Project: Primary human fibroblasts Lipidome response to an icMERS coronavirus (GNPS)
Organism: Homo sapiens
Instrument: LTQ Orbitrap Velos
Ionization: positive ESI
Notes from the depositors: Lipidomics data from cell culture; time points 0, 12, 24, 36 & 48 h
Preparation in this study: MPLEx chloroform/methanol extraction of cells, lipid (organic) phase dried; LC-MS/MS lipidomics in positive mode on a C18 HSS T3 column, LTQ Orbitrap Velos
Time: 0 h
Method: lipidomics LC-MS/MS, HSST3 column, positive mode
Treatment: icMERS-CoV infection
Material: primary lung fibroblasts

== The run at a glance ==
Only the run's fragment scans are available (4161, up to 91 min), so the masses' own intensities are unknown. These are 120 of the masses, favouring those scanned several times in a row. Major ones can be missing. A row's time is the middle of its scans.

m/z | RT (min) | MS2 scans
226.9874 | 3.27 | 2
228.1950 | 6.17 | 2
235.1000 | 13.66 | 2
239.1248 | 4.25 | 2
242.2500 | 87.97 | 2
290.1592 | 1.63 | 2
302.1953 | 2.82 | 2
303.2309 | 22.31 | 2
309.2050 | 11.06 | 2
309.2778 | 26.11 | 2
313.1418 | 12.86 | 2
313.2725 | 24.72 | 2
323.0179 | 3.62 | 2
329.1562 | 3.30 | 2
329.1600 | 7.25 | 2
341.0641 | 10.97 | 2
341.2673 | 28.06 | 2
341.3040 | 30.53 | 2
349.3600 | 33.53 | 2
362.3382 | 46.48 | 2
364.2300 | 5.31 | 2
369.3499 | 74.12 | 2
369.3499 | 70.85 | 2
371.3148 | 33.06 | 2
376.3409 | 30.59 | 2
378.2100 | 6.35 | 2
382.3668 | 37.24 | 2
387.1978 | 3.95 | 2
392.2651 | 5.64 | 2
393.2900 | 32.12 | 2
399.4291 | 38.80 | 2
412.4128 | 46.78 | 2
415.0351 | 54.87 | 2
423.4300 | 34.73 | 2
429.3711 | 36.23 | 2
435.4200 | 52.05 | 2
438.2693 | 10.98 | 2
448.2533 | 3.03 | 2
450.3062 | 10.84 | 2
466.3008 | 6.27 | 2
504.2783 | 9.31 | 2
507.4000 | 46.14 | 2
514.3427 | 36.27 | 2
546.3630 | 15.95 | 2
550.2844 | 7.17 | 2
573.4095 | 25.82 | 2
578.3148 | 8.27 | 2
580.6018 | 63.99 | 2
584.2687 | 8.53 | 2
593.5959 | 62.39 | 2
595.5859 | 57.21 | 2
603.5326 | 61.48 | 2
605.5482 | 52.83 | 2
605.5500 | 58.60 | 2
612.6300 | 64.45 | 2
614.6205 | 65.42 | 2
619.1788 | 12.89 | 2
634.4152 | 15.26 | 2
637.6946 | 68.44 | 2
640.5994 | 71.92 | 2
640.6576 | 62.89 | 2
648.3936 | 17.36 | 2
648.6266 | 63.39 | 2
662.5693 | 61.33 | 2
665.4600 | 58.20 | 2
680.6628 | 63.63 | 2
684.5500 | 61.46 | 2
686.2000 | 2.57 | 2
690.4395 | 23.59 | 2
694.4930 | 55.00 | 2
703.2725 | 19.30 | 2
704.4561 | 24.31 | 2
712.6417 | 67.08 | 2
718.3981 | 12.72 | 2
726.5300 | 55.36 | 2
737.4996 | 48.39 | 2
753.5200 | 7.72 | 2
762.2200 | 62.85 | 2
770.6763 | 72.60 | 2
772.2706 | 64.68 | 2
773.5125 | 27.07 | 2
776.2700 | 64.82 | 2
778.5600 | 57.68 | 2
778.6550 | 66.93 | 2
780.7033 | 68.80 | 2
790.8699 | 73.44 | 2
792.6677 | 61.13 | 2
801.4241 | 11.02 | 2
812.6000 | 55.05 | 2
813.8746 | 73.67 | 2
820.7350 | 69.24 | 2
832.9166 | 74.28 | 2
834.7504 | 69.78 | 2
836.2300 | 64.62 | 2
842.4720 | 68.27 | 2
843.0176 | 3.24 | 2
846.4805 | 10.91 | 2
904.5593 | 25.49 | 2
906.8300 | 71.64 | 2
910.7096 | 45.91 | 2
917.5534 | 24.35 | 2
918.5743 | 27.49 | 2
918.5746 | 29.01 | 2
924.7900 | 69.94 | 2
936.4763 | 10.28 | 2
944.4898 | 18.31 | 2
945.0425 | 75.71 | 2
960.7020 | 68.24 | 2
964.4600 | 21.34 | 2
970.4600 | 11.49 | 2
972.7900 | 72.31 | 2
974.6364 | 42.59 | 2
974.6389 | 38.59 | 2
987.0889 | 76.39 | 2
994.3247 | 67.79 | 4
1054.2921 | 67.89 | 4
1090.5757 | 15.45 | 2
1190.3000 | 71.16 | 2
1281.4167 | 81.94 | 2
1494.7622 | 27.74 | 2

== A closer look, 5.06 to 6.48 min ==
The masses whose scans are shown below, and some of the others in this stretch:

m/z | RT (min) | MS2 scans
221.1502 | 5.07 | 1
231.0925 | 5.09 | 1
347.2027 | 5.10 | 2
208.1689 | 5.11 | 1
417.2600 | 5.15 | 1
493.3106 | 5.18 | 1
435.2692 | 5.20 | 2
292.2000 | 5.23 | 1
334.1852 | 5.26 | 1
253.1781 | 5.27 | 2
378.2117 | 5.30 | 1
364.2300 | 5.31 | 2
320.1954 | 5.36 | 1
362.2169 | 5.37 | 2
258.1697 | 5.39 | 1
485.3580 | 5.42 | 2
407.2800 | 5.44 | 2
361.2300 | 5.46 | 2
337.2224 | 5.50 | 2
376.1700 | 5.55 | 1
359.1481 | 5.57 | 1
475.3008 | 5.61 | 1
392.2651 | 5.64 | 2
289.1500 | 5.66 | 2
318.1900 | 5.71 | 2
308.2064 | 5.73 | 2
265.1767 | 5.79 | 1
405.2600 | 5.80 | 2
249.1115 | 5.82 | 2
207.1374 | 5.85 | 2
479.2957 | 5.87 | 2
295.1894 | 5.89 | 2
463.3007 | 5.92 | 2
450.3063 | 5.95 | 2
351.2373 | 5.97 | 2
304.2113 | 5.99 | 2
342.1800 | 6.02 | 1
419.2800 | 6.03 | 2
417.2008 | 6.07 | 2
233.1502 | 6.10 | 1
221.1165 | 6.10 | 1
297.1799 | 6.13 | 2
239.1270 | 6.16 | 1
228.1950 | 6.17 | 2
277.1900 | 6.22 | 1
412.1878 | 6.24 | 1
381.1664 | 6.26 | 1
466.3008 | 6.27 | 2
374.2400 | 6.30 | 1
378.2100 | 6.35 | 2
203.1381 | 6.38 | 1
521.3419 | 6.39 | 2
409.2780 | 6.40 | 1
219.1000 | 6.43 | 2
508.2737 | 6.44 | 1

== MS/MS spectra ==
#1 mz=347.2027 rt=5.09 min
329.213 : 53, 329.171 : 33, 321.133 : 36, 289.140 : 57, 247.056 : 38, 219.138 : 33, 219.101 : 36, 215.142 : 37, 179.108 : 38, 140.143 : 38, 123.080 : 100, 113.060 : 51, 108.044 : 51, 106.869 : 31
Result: Low-mass fragments fit 140.143 C9H18N+, 123.080 C8H11O+, 113.060 C6H9O2+, 108.044 C6H6NO+.

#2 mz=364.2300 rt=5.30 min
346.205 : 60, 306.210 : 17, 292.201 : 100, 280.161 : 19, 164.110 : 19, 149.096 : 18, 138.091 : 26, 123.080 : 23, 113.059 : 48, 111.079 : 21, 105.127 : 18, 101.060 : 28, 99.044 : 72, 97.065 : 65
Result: Low-mass fragments fit 149.096 C10H13O+, 138.091 C8H12NO+, 123.080 C8H11O+, 101.060 C5H9O2+.

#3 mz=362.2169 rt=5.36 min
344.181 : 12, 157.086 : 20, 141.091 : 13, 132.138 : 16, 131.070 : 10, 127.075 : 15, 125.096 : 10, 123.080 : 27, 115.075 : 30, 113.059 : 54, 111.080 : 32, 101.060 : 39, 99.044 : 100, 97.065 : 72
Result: Ion C17H32NO7+, likely [M+NH4]+ of C17H28O7; structure open. Confidence 0.78.
Peak assignments:
97.065 = C6H9O+
99.044 = C5H7O2+
101.060 = C5H9O2+
111.080 = C7H11O+
113.059 = C6H9O2+
115.075 = C6H11O2+
123.080 = C8H11O+
125.096 = C8H13O+
127.075 = C7H11O2+
131.070 = C6H11O3+
141.091 = C8H13O2+
157.086 = C8H13O3+
344.181 = C17H28O7+•

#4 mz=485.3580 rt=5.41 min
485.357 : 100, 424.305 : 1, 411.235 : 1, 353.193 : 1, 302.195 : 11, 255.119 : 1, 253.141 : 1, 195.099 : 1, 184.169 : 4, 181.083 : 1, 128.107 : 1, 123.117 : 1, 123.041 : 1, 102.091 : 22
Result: Ion C26H49N2O6+, likely [M+H]+ of C26H48N2O6; structure open. Confidence 0.95.
Peak assignments:
102.091 = C5H12NO+
123.117 = C9H15+
128.107 = C7H14NO+
184.169 = C11H22NO+
302.195 = C15H28NO5+
485.357 = C26H49N2O6+ precursor
Structure candidates for C26H48N2O6 [M+H]+, most likely first:
CC1(C)CC(OC(=O)CCC(=O)OC2CC(C)(C)N(CCO)C(C)(C)C2)CC(C)(C)N1CCO (0.49)
CCON1C(C)(C)CC(OC(=O)CCC(=O)OC2CC(C)(C)N(OCC)C(C)(C)C2)CC1(C)C (0.08)
not listed (0.43)

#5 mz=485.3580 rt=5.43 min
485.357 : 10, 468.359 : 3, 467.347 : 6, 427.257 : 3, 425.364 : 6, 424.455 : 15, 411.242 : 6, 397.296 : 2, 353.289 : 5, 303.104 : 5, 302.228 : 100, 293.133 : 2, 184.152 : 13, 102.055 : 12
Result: Composition C26H49N2O6+; not identified further. This scan alone may not settle the call. Some main peaks are unassigned, so the spectrum may be mixed.

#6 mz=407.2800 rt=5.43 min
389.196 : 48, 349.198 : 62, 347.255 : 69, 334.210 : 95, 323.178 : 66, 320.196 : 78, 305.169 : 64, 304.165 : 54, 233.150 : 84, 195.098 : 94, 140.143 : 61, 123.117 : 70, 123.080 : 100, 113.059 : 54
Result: Low-mass fragments fit 140.143 C9H18N+, 123.117 C9H15+.

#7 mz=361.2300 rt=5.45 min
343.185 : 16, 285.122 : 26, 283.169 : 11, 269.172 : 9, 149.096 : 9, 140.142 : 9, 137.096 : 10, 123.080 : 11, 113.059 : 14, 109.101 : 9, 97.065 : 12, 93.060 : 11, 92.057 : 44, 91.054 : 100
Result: Low-mass fragments fit 149.096 C10H13O+, 140.142 C9H18N+, 123.080 C8H11O+, 109.101 C8H13+, 97.065 C6H9O+, 91.054 C7H7+. Commonly read as 91.054 (benzyl or tropylium), though other structures fit.

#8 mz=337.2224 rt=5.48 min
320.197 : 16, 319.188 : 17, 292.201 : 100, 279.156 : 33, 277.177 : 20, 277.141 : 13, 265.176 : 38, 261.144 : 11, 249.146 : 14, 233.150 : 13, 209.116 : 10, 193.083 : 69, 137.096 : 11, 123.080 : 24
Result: Neutral losses: NH3 to 320.197, CH3NO to 292.201.

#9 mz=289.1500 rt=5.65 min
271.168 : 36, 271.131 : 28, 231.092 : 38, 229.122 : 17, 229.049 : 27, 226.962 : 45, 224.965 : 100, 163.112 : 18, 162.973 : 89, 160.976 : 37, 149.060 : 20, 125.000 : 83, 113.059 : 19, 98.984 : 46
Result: Unknown.

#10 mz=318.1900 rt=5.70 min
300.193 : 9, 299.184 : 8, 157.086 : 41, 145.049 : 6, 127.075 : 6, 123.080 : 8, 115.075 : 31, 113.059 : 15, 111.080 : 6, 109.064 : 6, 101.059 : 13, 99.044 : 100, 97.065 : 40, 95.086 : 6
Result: Tentative formulas, best first: C15H28NO6+, score 0.74. Under C15H28NO6+: peaks explained: 157.086 C8H13O3+, 145.049 C6H9O4+, 127.075 C7H11O2+, 123.080 C8H11O+, 115.075 C6H11O2+, 113.059 C6H9O2+, 111.080 C7H11O+, 109.064 C7H9O+, 101.059 C5H9O2+, 99.044 C5H7O2+, 97.065 C6H9O+, 95.086 C7H11+.

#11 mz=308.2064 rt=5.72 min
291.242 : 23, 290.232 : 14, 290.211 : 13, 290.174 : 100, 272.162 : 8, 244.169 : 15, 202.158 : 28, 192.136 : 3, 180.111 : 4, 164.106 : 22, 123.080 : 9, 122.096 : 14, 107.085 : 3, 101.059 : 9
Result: Unknown.

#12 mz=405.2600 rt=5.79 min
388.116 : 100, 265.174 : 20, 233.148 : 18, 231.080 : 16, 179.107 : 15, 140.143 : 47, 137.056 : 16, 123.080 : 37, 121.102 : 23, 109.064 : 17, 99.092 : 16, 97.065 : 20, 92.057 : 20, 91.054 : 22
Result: Low-mass fragments fit 140.143 C9H18N+, 121.102 C9H13+, 99.092 C5H11N2+, 97.065 C6H9O+, 91.054 C7H7+. Commonly read as 91.054 (benzyl or tropylium), though other structures fit.

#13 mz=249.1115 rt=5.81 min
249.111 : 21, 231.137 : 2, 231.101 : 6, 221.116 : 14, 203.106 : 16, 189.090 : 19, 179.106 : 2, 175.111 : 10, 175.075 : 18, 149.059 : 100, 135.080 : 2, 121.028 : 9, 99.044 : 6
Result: Composition C14H17O4+; not identified further. Confidence 1.00.
Peak assignments:
99.044 = C5H7O2+
121.028 = C7H5O2+
149.059 = C9H9O2+
175.075 = C11H11O2+ loss of C3H6O2
175.111 = C12H15O+ loss of C2H2O3
189.090 = C12H13O2+ loss of C2H4O2
203.106 = C13H15O2+ loss of CH2O2
221.116 = C13H17O3+ loss of CO
231.101 = C14H15O3+ loss of H2O
249.111 = C14H17O4+ precursor

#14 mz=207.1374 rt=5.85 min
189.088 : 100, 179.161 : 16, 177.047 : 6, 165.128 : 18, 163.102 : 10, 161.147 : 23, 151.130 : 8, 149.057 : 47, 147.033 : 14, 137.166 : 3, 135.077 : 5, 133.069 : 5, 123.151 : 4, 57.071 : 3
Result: Composition C13H19O2+; not identified further. This scan alone may not settle the call. Some main peaks are unassigned, so the spectrum may be mixed.

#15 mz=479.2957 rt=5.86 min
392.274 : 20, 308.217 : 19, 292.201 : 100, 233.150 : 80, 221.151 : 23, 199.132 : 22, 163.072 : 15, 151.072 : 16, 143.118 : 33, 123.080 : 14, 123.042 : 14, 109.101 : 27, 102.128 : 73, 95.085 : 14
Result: Ion formula probably C27H43O7+. This scan alone may not settle the call.

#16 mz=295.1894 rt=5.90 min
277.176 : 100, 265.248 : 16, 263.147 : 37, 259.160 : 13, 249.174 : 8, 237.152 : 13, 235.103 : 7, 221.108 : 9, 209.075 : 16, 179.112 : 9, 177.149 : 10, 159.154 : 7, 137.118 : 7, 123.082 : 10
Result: Ion formula probably C17H27O4+.

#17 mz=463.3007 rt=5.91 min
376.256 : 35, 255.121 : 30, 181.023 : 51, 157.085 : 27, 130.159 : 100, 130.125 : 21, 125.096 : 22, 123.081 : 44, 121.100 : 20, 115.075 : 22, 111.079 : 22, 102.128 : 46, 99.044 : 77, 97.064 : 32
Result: Low-mass fragments fit 130.159 C8H20N+, 125.096 C8H13O+, 123.081 C8H11O+, 121.100 C9H13+, 115.075 C6H11O2+, 102.128 C6H16N+, 99.044 C5H7O2+.

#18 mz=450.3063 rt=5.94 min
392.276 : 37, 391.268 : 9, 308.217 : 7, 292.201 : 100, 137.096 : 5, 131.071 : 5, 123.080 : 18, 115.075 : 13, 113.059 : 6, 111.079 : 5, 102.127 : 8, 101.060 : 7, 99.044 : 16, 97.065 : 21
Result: Low-mass fragments fit 102.127 C6H16N+, 101.060 C5H9O2+, 99.044 C5H7O2+.

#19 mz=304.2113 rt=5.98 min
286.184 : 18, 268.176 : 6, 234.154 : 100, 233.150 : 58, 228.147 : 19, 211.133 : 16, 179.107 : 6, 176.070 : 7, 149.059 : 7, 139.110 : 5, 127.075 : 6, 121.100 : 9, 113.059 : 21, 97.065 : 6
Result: Low-mass fragments fit 127.075 C7H11O2+, 97.065 C6H9O+.

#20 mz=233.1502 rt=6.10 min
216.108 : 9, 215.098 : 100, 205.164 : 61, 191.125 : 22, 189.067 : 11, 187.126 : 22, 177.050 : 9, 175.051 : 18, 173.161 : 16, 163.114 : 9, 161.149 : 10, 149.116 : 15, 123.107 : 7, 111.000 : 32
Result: Composition C13H22NaO2+; not identified further. Another ion of the same compound would help confirm this. Some main peaks are unassigned, so the spectrum may be mixed.

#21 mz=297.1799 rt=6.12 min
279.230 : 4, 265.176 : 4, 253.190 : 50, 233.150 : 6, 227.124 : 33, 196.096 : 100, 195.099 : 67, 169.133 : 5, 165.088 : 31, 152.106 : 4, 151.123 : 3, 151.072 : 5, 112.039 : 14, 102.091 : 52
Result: Ion formula probably C15H25N2O4+. The call may need more than this one scan. Confidence 0.63.
Peak assignments:
102.091 = C5H12NO+
112.039 = C5H6NO2+
152.106 = C9H14NO+
169.133 = C9H17N2O+
196.096 = C10H14NO3+
233.150 = C10H21N2O4+ loss of C5H4
253.190 = C14H25N2O2+ loss of CO2

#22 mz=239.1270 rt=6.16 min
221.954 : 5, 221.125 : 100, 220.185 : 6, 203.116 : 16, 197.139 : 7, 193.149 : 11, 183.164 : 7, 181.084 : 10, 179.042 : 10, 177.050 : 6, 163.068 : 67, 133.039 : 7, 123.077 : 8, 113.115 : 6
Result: Ion formula probably C13H19O4+. Another ion of the same compound would help confirm this. Some main peaks are unassigned, so the spectrum may be mixed.

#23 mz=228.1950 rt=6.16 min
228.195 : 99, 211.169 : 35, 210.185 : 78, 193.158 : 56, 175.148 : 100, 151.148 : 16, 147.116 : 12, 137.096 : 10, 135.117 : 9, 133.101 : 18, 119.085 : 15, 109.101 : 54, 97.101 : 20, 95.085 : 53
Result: Composition C13H26NO2+; not identified further. Confidence 1.00.
Peak assignments:
95.085 = C7H11+
97.101 = C7H13+
109.101 = C8H13+
119.085 = C9H11+
133.101 = C10H13+
135.117 = C10H15+
147.116 = C11H15+
151.148 = C11H19+ loss of C2H7NO2
175.148 = C13H19+ loss of 2 H2O + NH3
193.158 = C13H21O+ loss of H2O + NH3
210.185 = C13H24NO+ loss of H2O
211.169 = C13H23O2+ loss of NH3
228.195 = C13H26NO2+ precursor

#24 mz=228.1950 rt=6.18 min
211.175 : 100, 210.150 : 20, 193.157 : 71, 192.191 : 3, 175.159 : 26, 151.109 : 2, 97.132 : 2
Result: Composition C13H26NO2+; not identified further. This scan alone may not settle the call. Some main peaks are unassigned, so the spectrum may be mixed.

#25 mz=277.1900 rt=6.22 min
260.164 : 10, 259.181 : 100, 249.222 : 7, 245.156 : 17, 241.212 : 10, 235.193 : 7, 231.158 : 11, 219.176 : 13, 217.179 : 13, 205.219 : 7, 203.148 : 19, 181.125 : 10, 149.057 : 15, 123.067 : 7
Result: Composition C16H25N2O2+; not identified further. Confidence 0.95.
Peak assignments:
259.181 = C16H23N2O+ loss of H2O
260.164 = C16H22NO2+ loss of NH3
Structure candidates for C16H21NO2 [M+NH4]+, most likely first:
Ramelteon, CCC(=O)NCCC1CCc2ccc3c(c21)CCO3 (0.10)
not listed (0.90)

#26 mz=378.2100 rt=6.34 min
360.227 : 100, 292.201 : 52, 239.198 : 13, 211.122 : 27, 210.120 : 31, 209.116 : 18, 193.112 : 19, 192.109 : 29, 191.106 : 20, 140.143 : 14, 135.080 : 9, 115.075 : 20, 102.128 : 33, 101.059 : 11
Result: Low-mass fragments fit 140.143 C9H18N+, 115.075 C6H11O2+, 102.128 C6H16N+.

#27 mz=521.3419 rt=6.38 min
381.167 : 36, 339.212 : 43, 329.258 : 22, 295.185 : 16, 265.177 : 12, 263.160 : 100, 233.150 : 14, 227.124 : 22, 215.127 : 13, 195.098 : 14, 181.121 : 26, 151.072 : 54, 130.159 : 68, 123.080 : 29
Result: Low-mass fragments fit 130.159 C8H20N+.

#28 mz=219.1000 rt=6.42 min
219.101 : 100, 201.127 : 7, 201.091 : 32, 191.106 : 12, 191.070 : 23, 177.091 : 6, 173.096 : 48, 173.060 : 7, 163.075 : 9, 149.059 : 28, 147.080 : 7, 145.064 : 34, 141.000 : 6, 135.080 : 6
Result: Composition C13H15O3+; not identified further. Confidence 1.00.
Peak assignments:
135.080 = C9H11O+ loss of C4H4O2
145.064 = C10H9O+ loss of C3H6O2
147.080 = C10H11O+ loss of C3H4O2
149.059 = C9H9O2+ loss of C4H6O
163.075 = C10H11O2+ loss of C3H4O
173.060 = C11H9O2+ loss of C2H6O
173.096 = C12H13O+ loss of CH2O2
177.091 = C11H13O2+ loss of C2H2O
191.070 = C11H11O3+ loss of C2H4
191.106 = C12H15O2+ loss of CO
201.091 = C13H13O2+ loss of H2O
219.101 = C13H15O3+ precursor

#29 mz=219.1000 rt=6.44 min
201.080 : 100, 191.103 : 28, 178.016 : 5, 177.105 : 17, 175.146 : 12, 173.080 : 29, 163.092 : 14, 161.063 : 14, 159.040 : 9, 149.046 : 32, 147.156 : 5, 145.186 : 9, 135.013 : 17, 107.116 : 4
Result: Composition C13H15O3+; not identified further. This scan alone may not settle the call. Some main peaks are unassigned, so the spectrum may be mixed.

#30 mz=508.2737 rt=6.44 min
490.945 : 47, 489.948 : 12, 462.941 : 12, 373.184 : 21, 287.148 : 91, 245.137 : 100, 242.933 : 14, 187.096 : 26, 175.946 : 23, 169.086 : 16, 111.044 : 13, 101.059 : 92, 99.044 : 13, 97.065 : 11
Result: Ion C23H42NO11+, likely [M+NH4]+ of C23H38O11; structure open. Confidence 0.81.
Peak assignments:
97.065 = C6H9O+
99.044 = C5H7O2+
101.059 = C5H9O2+
111.044 = C6H7O2+
169.086 = C9H13O3+
187.096 = C9H15O4+
245.137 = C12H21O5+
287.148 = C14H23O6+
373.184 = C18H29O8+

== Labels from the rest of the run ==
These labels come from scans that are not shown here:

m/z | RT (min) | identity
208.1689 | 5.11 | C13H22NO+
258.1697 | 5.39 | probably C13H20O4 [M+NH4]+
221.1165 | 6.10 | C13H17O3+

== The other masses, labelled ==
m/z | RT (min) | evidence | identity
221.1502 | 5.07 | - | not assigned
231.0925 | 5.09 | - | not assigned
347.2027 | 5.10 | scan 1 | not assigned
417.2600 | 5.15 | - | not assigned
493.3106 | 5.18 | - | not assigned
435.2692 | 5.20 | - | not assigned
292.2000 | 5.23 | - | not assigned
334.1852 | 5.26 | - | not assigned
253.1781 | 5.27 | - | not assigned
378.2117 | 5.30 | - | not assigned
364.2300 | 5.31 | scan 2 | not assigned
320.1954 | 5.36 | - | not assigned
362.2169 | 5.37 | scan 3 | probably C17H28O7 [M+NH4]+
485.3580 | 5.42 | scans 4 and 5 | probably C26H48N2O6 [M+H]+
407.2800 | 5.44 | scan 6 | not assigned
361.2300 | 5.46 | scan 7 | not assigned
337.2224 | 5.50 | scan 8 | not assigned
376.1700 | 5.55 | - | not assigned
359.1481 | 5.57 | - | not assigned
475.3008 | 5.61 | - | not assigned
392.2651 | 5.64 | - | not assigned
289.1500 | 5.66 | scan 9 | not assigned
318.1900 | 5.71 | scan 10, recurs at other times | not assigned (perhaps background, or a peak's tail)
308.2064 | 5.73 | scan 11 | not assigned
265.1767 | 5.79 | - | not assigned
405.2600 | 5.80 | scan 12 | not assigned
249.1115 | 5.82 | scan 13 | C14H17O4+
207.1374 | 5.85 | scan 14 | probably C13H19O2+ (the spectrum may be mixed)
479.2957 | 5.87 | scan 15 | tentatively C27H43O7+
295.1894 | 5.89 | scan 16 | tentatively C17H27O4+
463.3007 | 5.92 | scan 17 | not assigned
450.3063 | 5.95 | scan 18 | not assigned
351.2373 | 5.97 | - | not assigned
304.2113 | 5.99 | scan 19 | not assigned
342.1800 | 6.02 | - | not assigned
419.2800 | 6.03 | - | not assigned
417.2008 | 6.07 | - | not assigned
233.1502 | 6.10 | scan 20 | probably C13H22NaO2+ (the spectrum may be mixed)
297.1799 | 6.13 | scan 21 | tentatively C15H25N2O4+
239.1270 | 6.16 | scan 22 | tentatively C13H19O4+ (the spectrum may be mixed)
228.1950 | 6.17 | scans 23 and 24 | C13H26NO2+
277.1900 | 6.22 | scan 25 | C16H25N2O2+
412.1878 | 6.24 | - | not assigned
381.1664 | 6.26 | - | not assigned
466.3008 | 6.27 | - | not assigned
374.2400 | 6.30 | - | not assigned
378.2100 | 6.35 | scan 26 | not assigned
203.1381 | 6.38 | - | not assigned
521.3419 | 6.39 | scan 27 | not assigned
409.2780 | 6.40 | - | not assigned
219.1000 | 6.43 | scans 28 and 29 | C13H15O3+
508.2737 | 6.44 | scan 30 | probably C23H38O11 [M+NH4]+